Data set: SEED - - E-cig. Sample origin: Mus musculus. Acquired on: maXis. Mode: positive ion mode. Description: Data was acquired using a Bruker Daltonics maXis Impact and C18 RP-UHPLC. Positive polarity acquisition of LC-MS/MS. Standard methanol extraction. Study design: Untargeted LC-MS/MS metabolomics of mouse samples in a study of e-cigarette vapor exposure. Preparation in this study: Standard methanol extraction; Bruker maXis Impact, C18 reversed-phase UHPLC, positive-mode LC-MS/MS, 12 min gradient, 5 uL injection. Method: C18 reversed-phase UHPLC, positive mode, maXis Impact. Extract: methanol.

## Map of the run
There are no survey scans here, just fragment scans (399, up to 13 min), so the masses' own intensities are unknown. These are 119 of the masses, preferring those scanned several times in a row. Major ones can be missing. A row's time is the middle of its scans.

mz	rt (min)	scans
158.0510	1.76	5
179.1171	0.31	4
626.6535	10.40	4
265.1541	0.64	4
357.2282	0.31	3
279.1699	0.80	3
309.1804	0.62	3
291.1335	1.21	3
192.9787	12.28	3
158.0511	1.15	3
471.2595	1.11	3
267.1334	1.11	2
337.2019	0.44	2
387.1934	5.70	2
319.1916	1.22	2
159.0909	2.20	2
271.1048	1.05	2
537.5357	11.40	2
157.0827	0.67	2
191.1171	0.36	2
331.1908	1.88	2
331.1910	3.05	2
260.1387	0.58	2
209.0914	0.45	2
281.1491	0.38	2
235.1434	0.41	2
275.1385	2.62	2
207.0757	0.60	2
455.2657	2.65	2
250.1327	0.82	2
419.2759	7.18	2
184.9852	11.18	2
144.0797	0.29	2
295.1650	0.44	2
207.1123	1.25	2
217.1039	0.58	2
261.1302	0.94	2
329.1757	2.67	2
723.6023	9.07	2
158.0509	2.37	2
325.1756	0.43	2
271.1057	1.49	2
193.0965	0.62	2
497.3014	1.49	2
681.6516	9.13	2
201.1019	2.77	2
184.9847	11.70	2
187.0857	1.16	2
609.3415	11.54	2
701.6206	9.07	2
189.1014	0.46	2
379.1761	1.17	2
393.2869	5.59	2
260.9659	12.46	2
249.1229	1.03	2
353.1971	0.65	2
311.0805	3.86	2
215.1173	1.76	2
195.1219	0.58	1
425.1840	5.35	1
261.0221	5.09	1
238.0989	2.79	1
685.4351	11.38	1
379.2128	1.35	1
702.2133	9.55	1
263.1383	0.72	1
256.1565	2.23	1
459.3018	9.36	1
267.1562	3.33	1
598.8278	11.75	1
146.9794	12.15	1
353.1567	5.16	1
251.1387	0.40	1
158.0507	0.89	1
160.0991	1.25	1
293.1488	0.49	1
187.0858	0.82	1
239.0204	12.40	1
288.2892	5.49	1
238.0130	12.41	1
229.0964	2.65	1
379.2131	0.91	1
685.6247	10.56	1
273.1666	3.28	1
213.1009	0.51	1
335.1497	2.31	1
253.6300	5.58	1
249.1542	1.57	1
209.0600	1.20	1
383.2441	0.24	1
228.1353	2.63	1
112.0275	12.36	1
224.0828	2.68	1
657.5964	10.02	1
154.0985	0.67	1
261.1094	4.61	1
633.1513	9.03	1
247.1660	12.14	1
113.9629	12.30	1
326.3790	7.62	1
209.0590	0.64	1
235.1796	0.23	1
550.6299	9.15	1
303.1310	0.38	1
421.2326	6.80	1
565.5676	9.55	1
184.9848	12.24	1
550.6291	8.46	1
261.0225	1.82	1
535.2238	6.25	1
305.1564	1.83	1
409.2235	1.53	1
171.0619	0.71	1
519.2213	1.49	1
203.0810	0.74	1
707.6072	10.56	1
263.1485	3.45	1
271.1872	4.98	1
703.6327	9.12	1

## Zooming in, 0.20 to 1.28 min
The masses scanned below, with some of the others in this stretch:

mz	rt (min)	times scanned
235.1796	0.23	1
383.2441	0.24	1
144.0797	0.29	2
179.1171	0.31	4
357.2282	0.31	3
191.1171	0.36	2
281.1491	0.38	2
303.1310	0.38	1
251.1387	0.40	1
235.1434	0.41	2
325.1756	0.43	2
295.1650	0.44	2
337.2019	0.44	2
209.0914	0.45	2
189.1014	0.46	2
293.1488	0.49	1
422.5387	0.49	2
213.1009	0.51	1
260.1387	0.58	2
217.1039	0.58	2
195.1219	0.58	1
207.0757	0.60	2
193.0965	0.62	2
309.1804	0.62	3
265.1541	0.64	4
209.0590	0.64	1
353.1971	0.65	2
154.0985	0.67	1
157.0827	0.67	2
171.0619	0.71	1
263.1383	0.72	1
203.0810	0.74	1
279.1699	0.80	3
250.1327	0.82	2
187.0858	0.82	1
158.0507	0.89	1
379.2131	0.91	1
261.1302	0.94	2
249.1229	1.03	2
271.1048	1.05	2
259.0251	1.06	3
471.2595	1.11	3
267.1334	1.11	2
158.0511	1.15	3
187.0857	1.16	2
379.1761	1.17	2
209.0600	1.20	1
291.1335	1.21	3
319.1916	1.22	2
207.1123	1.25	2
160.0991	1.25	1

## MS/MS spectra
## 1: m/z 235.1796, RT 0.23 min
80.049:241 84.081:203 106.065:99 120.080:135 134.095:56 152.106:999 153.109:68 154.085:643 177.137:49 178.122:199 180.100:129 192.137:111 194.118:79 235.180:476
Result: Ion formula probably C14H23N2O+.
Peak assignments:
- 80.049 = C5H6N+
- 84.081 = C5H10N+
- 106.065 = C7H8N+
- 120.080 = C8H10N+
- 134.095 = C9H12N+
- 152.106 = C9H14NO+
- 177.137 = C11H17N2+
- 178.122 = C11H16NO+
- 192.137 = C12H18NO+
- 235.180 = precursor

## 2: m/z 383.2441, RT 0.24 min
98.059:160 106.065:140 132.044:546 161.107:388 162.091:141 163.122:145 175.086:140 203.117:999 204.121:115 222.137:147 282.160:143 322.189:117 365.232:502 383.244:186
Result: Mass differences fit H2O to 365.232. Fragments with one fitting formula: 163.122 C10H15N2+, 161.107 C10H13N2+, 106.065 C7H8N+. Candidate ion formulas, none certain: C20H36N2O3P+ 0.19.

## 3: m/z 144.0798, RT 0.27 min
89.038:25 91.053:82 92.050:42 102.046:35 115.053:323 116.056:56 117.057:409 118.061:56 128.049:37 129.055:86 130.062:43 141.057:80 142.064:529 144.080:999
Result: The ion is C10H10N+.
Peak assignments:
- 89.038 = C7H5+
- 91.053 = C7H7+
- 92.050 = C6H6N+
- 115.053 = C9H7+
- 117.057 = C8H7N+•
- 128.049 = C9H6N+
- 144.080 = precursor

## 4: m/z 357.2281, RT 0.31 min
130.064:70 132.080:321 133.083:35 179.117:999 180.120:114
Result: The ion at 179.117 would be the monomer if this is a proton-bound dimer. Fragments with one fitting formula: 132.080 C9H10N+, 130.064 C9H8N+.

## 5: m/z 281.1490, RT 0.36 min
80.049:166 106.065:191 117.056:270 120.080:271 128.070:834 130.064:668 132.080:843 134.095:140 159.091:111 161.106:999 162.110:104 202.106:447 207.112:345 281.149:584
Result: Candidate ion formulas, none certain: C14H21N2O4+ 0.88. The first would be C14H20N2O4 as [M+H]+. Under C14H21N2O4+: assigned product ions: 207.112 C11H15N2O2+, 202.106 C9H16NO4+, 161.106 C10H13N2+, 159.091 C10H11N2+, 134.095 C9H12N+, 132.080 C9H10N+, 130.064 C9H8N+, 128.070 C6H10NO2+, 120.080 C8H10N+, 106.065 C7H8N+, 80.049 C5H6N+.

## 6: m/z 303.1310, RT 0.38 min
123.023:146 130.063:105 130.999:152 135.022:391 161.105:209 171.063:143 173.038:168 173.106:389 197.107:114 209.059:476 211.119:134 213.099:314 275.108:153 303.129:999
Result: Fragments with one fitting formula: 173.106 C11H13N2+. Candidate ion formulas, none certain: C16H19N2O4+ 0.14.

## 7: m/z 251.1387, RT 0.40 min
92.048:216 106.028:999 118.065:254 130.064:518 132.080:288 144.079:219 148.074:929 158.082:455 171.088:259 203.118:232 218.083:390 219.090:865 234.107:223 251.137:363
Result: Ion formula probably C13H19N2O3+.
Peak assignments:
- 106.028 = C6H4NO+
- 118.065 = C8H8N+
- 130.064 = C9H8N+
- 132.080 = C9H10N+
- 144.079 = C10H10N+
- 148.074 = C9H10NO+
- 158.082 = C10H10N2+•
- 203.118 = C12H15N2O+
- 251.137 = precursor

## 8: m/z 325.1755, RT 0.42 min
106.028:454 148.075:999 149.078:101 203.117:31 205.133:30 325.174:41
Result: Candidate ion formulas, none certain: C16H25N2O5+ 0.13.

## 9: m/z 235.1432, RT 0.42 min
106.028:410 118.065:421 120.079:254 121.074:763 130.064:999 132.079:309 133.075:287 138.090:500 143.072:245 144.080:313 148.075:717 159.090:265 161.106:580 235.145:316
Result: Ion formula probably C13H19N2O2+.
Peak assignments:
- 106.028 = C6H4NO+
- 118.065 = C8H8N+
- 120.079 = C8H10N+
- 121.074 = C7H9N2+
- 130.064 = C9H8N+
- 132.079 = C9H10N+
- 133.075 = C8H9N2+
- 138.090 = C8H12NO+
- 143.072 = C10H9N+•
- 144.080 = C10H10N+
- 148.075 = C9H10NO+
- 159.090 = C10H11N2+
- 161.106 = C10H13N2+
- 235.145 = precursor

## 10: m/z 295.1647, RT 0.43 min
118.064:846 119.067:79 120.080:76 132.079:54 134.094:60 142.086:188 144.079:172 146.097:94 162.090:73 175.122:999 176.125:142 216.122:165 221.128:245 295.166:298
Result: Ion formula probably C15H23N2O4+. This spectrum alone may not be enough to confirm it.
Peak assignments:
- 118.064 = C8H8N+
- 120.080 = C8H10N+
- 132.079 = C9H10N+
- 142.086 = C7H12NO2+
- 144.079 = C10H10N+
- 162.090 = C10H12NO+
- 175.122 = C11H15N2+
- 216.122 = C10H18NO4+
- 221.128 = C12H17N2O2+
- 295.166 = precursor

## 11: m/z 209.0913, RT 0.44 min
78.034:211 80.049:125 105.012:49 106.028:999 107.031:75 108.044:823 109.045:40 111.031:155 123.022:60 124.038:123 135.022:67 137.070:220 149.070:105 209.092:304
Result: [M+H]+ of C10H12N2O3, probably 3-[methyl(pyridine-3-carbonyl)amino]propanoic acid, CN(CCC(=O)O)C(=O)c1cccnc1. Class: Pyridines and derivatives.
Candidates for C10H12N2O3 [M+H]+, with the chance of each:
- 3-[methyl(pyridine-3-carbonyl)amino]propanoic acid, CN(CCC(=O)O)C(=O)c1cccnc1: 0.73
- something else: 0.27
Peak assignments:
- 78.034 = C5H4N+ from *c1cccnc1
- 80.049 = C5H6N+ from *c1cccnc1
- 106.028 = C6H4NO+ from *C(=O)c1cccnc1
- 108.044 = C6H6NO+ from *C(=O)c1cccnc1
- 111.031 = C5H5NO2+•
- 124.038 = C6H6NO2+
- 137.070 = C7H9N2O+ from *N(C)C(=O)c1cccnc1
- 149.070 = C8H9N2O+ from *CN(C)C(=O)c1cccnc1
- 209.092 = precursor

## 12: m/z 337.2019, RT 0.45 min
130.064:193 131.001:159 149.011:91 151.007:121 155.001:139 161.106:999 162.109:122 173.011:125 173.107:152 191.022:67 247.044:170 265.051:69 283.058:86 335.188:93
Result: Fragments with one fitting formula: 161.106 C10H13N2+, 130.064 C9H8N+. Commonly read as 130.064 (indole methylene), though other structures fit.

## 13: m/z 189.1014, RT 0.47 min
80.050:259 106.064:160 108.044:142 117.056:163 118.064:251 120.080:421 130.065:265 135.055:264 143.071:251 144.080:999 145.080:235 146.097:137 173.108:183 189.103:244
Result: [M+H]+ of C11H12N2O; best candidate, uncertain: N'-Formylanatabine, O=CN1CC=CCC1c1cccnc1. Class: Pyridines and derivatives.
Candidates for C11H12N2O [M+H]+, with the chance of each:
- N'-Formylanatabine, O=CN1CC=CCC1c1cccnc1: 0.55
- pyridin-4-yl(1,2,3,4-tetrahydropyridin-2-yl)methanone, O=C(c1ccncc1)C1CCC=CN1: 0.03
- something else: 0.42
Peak assignments:
- 80.050 = C5H6N+
- 106.064 = C7H8N+
- 108.044 = C6H6NO+
- 117.056 = C8H7N+•
- 118.064 = C8H8N+
- 120.080 = C8H10N+
- 130.065 = C9H8N+
- 135.055 = C7H7N2O+
- 144.080 = C10H10N+
- 189.103 = precursor

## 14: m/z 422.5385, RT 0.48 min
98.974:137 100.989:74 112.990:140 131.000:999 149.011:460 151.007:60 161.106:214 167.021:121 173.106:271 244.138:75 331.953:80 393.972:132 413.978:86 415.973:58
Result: Fragments with one fitting formula: 173.106 C11H13N2+, 161.106 C10H13N2+.

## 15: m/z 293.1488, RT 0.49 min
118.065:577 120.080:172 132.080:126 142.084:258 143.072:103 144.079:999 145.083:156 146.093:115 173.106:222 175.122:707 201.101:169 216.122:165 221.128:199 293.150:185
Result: Fragments with one fitting formula: 173.106 C11H13N2+, 144.079 C10H10N+, 132.080 C9H10N+, 120.080 C8H10N+, 118.065 C8H8N+. Commonly read as 120.080 (phenylalanine immonium), though other structures fit. Candidate ion formulas, none certain: C15H21N2O4+ 0.18.

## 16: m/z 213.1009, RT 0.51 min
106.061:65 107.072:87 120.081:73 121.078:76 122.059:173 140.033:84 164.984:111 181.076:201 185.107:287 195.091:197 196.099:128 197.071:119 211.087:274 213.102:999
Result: Likely formula C13H12N2O ([M+H]+, ion C13H13N2O+).
Peak assignments:
- 107.072 = C7H9N+•
- 120.081 = C8H10N+
- 122.059 = C7H8NO+
- 181.076 = C12H9N2+
- 185.107 = C12H13N2+
- 195.091 = C13H11N2+
- 196.099 = C13H12N2+•
- 197.071 = C12H9N2O+
- 213.102 = precursor

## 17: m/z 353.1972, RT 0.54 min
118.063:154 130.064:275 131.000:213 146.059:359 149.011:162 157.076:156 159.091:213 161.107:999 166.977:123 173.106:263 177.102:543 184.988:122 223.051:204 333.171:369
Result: The ion at 177.102 would be the monomer if this is a proton-bound dimer. Fragments with one fitting formula: 173.106 C11H13N2+, 159.091 C10H11N2+, 130.064 C9H8N+. Commonly read as 159.091 (tryptophan immonium), 130.064 (indole methylene), though other structures fit. Candidate ion formulas, none certain: C19H30ClN2O2+ 0.14.

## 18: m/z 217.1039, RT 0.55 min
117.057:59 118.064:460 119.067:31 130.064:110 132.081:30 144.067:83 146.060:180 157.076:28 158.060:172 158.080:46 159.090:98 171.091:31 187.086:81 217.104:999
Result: Fragments with one fitting formula: 118.064 C8H8N+.

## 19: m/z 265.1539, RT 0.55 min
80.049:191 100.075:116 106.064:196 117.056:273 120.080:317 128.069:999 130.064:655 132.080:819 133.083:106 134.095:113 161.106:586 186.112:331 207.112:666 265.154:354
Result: Candidate ion formulas, none certain: C14H21N2O3+ 0.86. The first would be C14H20N2O3 as [M+H]+. Under C14H21N2O3+: assigned product ions: 207.112 C11H15N2O2+, 186.112 C9H16NO3+, 161.106 C10H13N2+, 134.095 C9H12N+, 132.080 C9H10N+, 130.064 C9H8N+, 128.069 C6H10NO2+, 120.080 C8H10N+, 106.064 C7H8N+, 100.075 C5H10NO+, 80.049 C5H6N+.

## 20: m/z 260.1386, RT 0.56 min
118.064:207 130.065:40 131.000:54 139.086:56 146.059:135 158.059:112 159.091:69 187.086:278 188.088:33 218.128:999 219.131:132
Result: Mass differences fit C2H2O to 218.128. Candidate ion formulas, none certain: C14H18N3O2+ 0.52; C12H23NO3P+ 0.09. The first would be C14H17N3O2 as [M+H]+. Under C14H18N3O2+: fragment formulas: 218.128 C12H16N3O+, 187.086 C11H11N2O+, 159.091 C10H11N2+, 158.059 C10H8NO+, 146.059 C9H8NO+, 139.086 C7H11N2O+, 130.065 C9H8N+, 118.064 C8H8N+.

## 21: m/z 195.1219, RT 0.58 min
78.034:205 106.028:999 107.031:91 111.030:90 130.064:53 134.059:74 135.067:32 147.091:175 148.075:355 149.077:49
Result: Fragments with one fitting formula: 147.091 C9H11N2+. Candidate ion formulas, none certain: C9H15N4O+ 0.24.

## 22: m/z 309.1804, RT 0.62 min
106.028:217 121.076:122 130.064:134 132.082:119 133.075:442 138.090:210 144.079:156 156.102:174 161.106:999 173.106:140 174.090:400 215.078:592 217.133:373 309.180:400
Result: Fragments with one fitting formula: 173.106 C11H13N2+, 161.106 C10H13N2+, 156.102 C8H14NO2+, 144.079 C10H10N+, 133.075 C8H9N2+, 130.064 C9H8N+.

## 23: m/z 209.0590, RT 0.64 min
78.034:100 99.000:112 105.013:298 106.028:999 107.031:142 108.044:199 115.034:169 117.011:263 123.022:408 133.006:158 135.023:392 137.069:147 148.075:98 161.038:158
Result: Fragments with one fitting formula: 78.034 C5H4N+.

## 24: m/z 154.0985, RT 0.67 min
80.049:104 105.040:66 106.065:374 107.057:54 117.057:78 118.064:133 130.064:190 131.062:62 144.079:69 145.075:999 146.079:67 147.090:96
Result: Fragments with one fitting formula: 106.065 C7H8N+, 80.049 C5H6N+.

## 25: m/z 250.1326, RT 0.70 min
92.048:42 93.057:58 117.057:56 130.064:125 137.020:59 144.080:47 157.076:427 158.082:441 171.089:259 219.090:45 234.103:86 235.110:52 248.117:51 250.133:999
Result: Likely formula C16H15N3 ([M+H]+, ion C16H16N3+).
Peak assignments:
- 92.048 = C6H6N+
- 93.057 = C6H7N+•
- 117.057 = C8H7N+•
- 130.064 = C9H8N+
- 144.080 = C10H10N+
- 157.076 = C10H9N2+
- 158.082 = C10H10N2+•
- 219.090 = C15H11N2+
- 235.110 = C15H13N3+•
- 250.133 = precursor

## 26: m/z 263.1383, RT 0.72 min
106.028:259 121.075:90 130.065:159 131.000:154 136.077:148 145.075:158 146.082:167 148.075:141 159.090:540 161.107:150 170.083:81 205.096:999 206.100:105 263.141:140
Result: Fragments with one fitting formula: 159.090 C10H11N2+, 145.075 C9H9N2+, 130.065 C9H8N+, 121.075 C7H9N2+. Commonly read as 159.090 (tryptophan immonium), 130.065 (indole methylene), though other structures fit. Candidate ion formulas, none certain: C14H19N2O3+ 0.40.

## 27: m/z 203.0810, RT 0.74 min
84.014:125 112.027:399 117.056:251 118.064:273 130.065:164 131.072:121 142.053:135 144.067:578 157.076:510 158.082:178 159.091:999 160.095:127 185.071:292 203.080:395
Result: Likely formula C11H10N2O2 ([M+H]+, ion C11H11N2O2+). This scan alone may not settle the call.
Peak assignments:
- 117.056 = C8H7N+•
- 118.064 = C8H8N+
- 130.065 = C9H8N+
- 131.072 = C9H9N+•
- 144.067 = C9H8N2+•
- 157.076 = C10H9N2+
- 159.091 = C10H11N2+
- 203.080 = precursor

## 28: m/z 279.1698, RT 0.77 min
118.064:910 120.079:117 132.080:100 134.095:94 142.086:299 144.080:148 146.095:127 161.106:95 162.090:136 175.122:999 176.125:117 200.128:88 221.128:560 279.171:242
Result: Fragments with one fitting formula: 161.106 C10H13N2+, 146.095 C10H12N+, 144.080 C10H10N+, 142.086 C7H12NO2+, 132.080 C9H10N+, 118.064 C8H8N+. Candidate ion formulas, none certain: C15H23N2O3+ 0.25.

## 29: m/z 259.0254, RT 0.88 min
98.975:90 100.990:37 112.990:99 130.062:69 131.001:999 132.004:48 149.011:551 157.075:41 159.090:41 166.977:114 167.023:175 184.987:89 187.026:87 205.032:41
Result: Likely metal adduct ion.

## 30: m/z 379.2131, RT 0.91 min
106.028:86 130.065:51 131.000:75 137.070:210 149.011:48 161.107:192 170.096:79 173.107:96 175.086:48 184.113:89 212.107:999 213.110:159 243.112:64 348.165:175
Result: Fragments with one fitting formula: 170.096 C12H12N+, 130.065 C9H8N+.

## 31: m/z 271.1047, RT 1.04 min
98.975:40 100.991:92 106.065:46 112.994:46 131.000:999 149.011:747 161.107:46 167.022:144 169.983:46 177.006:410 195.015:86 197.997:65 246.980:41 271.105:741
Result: Ion formula probably C13H16N2NaO3+. This ion alone may not settle the call.

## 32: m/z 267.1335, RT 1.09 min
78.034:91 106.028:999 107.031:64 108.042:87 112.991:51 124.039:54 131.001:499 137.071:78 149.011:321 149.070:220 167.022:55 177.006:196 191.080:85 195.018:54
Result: Fragments with one fitting formula: 124.039 C6H6NO2+, 78.034 C5H4N+.

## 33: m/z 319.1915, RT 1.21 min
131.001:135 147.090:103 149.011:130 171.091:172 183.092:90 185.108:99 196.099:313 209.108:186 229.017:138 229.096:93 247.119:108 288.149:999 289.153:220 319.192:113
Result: Reads as calcium adduct ion (CaC16H29N3O+).

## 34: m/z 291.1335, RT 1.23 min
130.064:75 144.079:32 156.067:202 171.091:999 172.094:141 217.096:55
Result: Fragments with one fitting formula: 171.091 C11H11N2+, 130.064 C9H8N+. Candidate ion formulas, none certain: C15H19N2O4+ 0.29.

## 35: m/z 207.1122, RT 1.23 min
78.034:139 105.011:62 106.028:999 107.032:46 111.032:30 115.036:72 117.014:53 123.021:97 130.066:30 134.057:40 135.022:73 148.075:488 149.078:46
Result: Ion formula probably C11H15N2O2+. This spectrum alone may not be enough to confirm it.
Candidates for C11H14N2O2 [M+H]+, with the chance of each:
- N-methyl-N-(4-oxo-4-pyridin-3-ylbutyl)formamide, CN(C=O)CCCC(=O)c1cccnc1: 0.28
- something else: 0.72
Peak assignments:
- 78.034 = C5H4N+
- 106.028 = C6H4NO+
- 148.075 = C9H10NO+

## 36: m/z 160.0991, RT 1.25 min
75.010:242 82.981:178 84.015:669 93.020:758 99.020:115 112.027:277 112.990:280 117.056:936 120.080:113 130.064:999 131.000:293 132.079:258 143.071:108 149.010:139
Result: Fragments with one fitting formula: 132.079 C9H10N+, 130.064 C9H8N+, 120.080 C8H10N+. Commonly read as 130.064 (indole methylene), though other structures fit.

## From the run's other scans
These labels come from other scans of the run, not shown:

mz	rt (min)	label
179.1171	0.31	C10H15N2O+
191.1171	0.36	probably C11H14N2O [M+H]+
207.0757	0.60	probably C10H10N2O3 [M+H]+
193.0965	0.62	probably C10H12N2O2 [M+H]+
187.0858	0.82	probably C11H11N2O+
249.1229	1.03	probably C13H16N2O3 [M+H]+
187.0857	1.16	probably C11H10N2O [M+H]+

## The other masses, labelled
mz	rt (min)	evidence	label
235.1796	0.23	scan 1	tentatively C14H23N2O+
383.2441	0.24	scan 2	not assigned
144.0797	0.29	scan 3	C10H10N+
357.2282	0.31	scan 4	not assigned
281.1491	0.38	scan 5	not assigned
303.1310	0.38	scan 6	not assigned
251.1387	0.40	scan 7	tentatively C13H19N2O3+
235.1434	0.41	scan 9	tentatively C13H19N2O2+
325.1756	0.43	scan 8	not assigned
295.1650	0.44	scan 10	tentatively C15H23N2O4+
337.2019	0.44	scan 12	not assigned
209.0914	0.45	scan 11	likely 3-[methyl(pyridine-3-carbonyl)amino]propanoic acid, C10H12N2O3 [M+H]+
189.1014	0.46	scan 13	tentatively N'-Formylanatabine, C11H12N2O [M+H]+
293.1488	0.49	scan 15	not assigned
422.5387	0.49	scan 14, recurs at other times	not assigned (perhaps background, or a peak's tail)
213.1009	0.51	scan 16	probably C13H12N2O [M+H]+
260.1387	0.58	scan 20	not assigned
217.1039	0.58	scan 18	not assigned
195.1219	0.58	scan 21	not assigned
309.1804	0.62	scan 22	not assigned
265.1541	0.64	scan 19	not assigned
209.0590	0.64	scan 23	not assigned
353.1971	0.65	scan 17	not assigned
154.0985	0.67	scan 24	not assigned
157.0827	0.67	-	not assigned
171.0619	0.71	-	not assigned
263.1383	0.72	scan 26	not assigned
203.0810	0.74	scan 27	probably C11H10N2O2 [M+H]+
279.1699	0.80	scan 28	not assigned
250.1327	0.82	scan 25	probably C16H15N3 [M+H]+
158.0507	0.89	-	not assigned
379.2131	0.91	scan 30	not assigned
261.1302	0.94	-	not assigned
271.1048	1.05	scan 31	tentatively C13H16N2NaO3+
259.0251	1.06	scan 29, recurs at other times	probably a metal adduct ion (perhaps background, or a peak's tail)
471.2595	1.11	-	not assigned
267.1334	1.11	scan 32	not assigned
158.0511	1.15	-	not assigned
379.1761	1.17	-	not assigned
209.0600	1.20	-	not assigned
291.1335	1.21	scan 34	not assigned
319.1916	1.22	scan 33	probably a calcium adduct ion
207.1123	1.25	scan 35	tentatively C11H15N2O2+
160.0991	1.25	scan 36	not assigned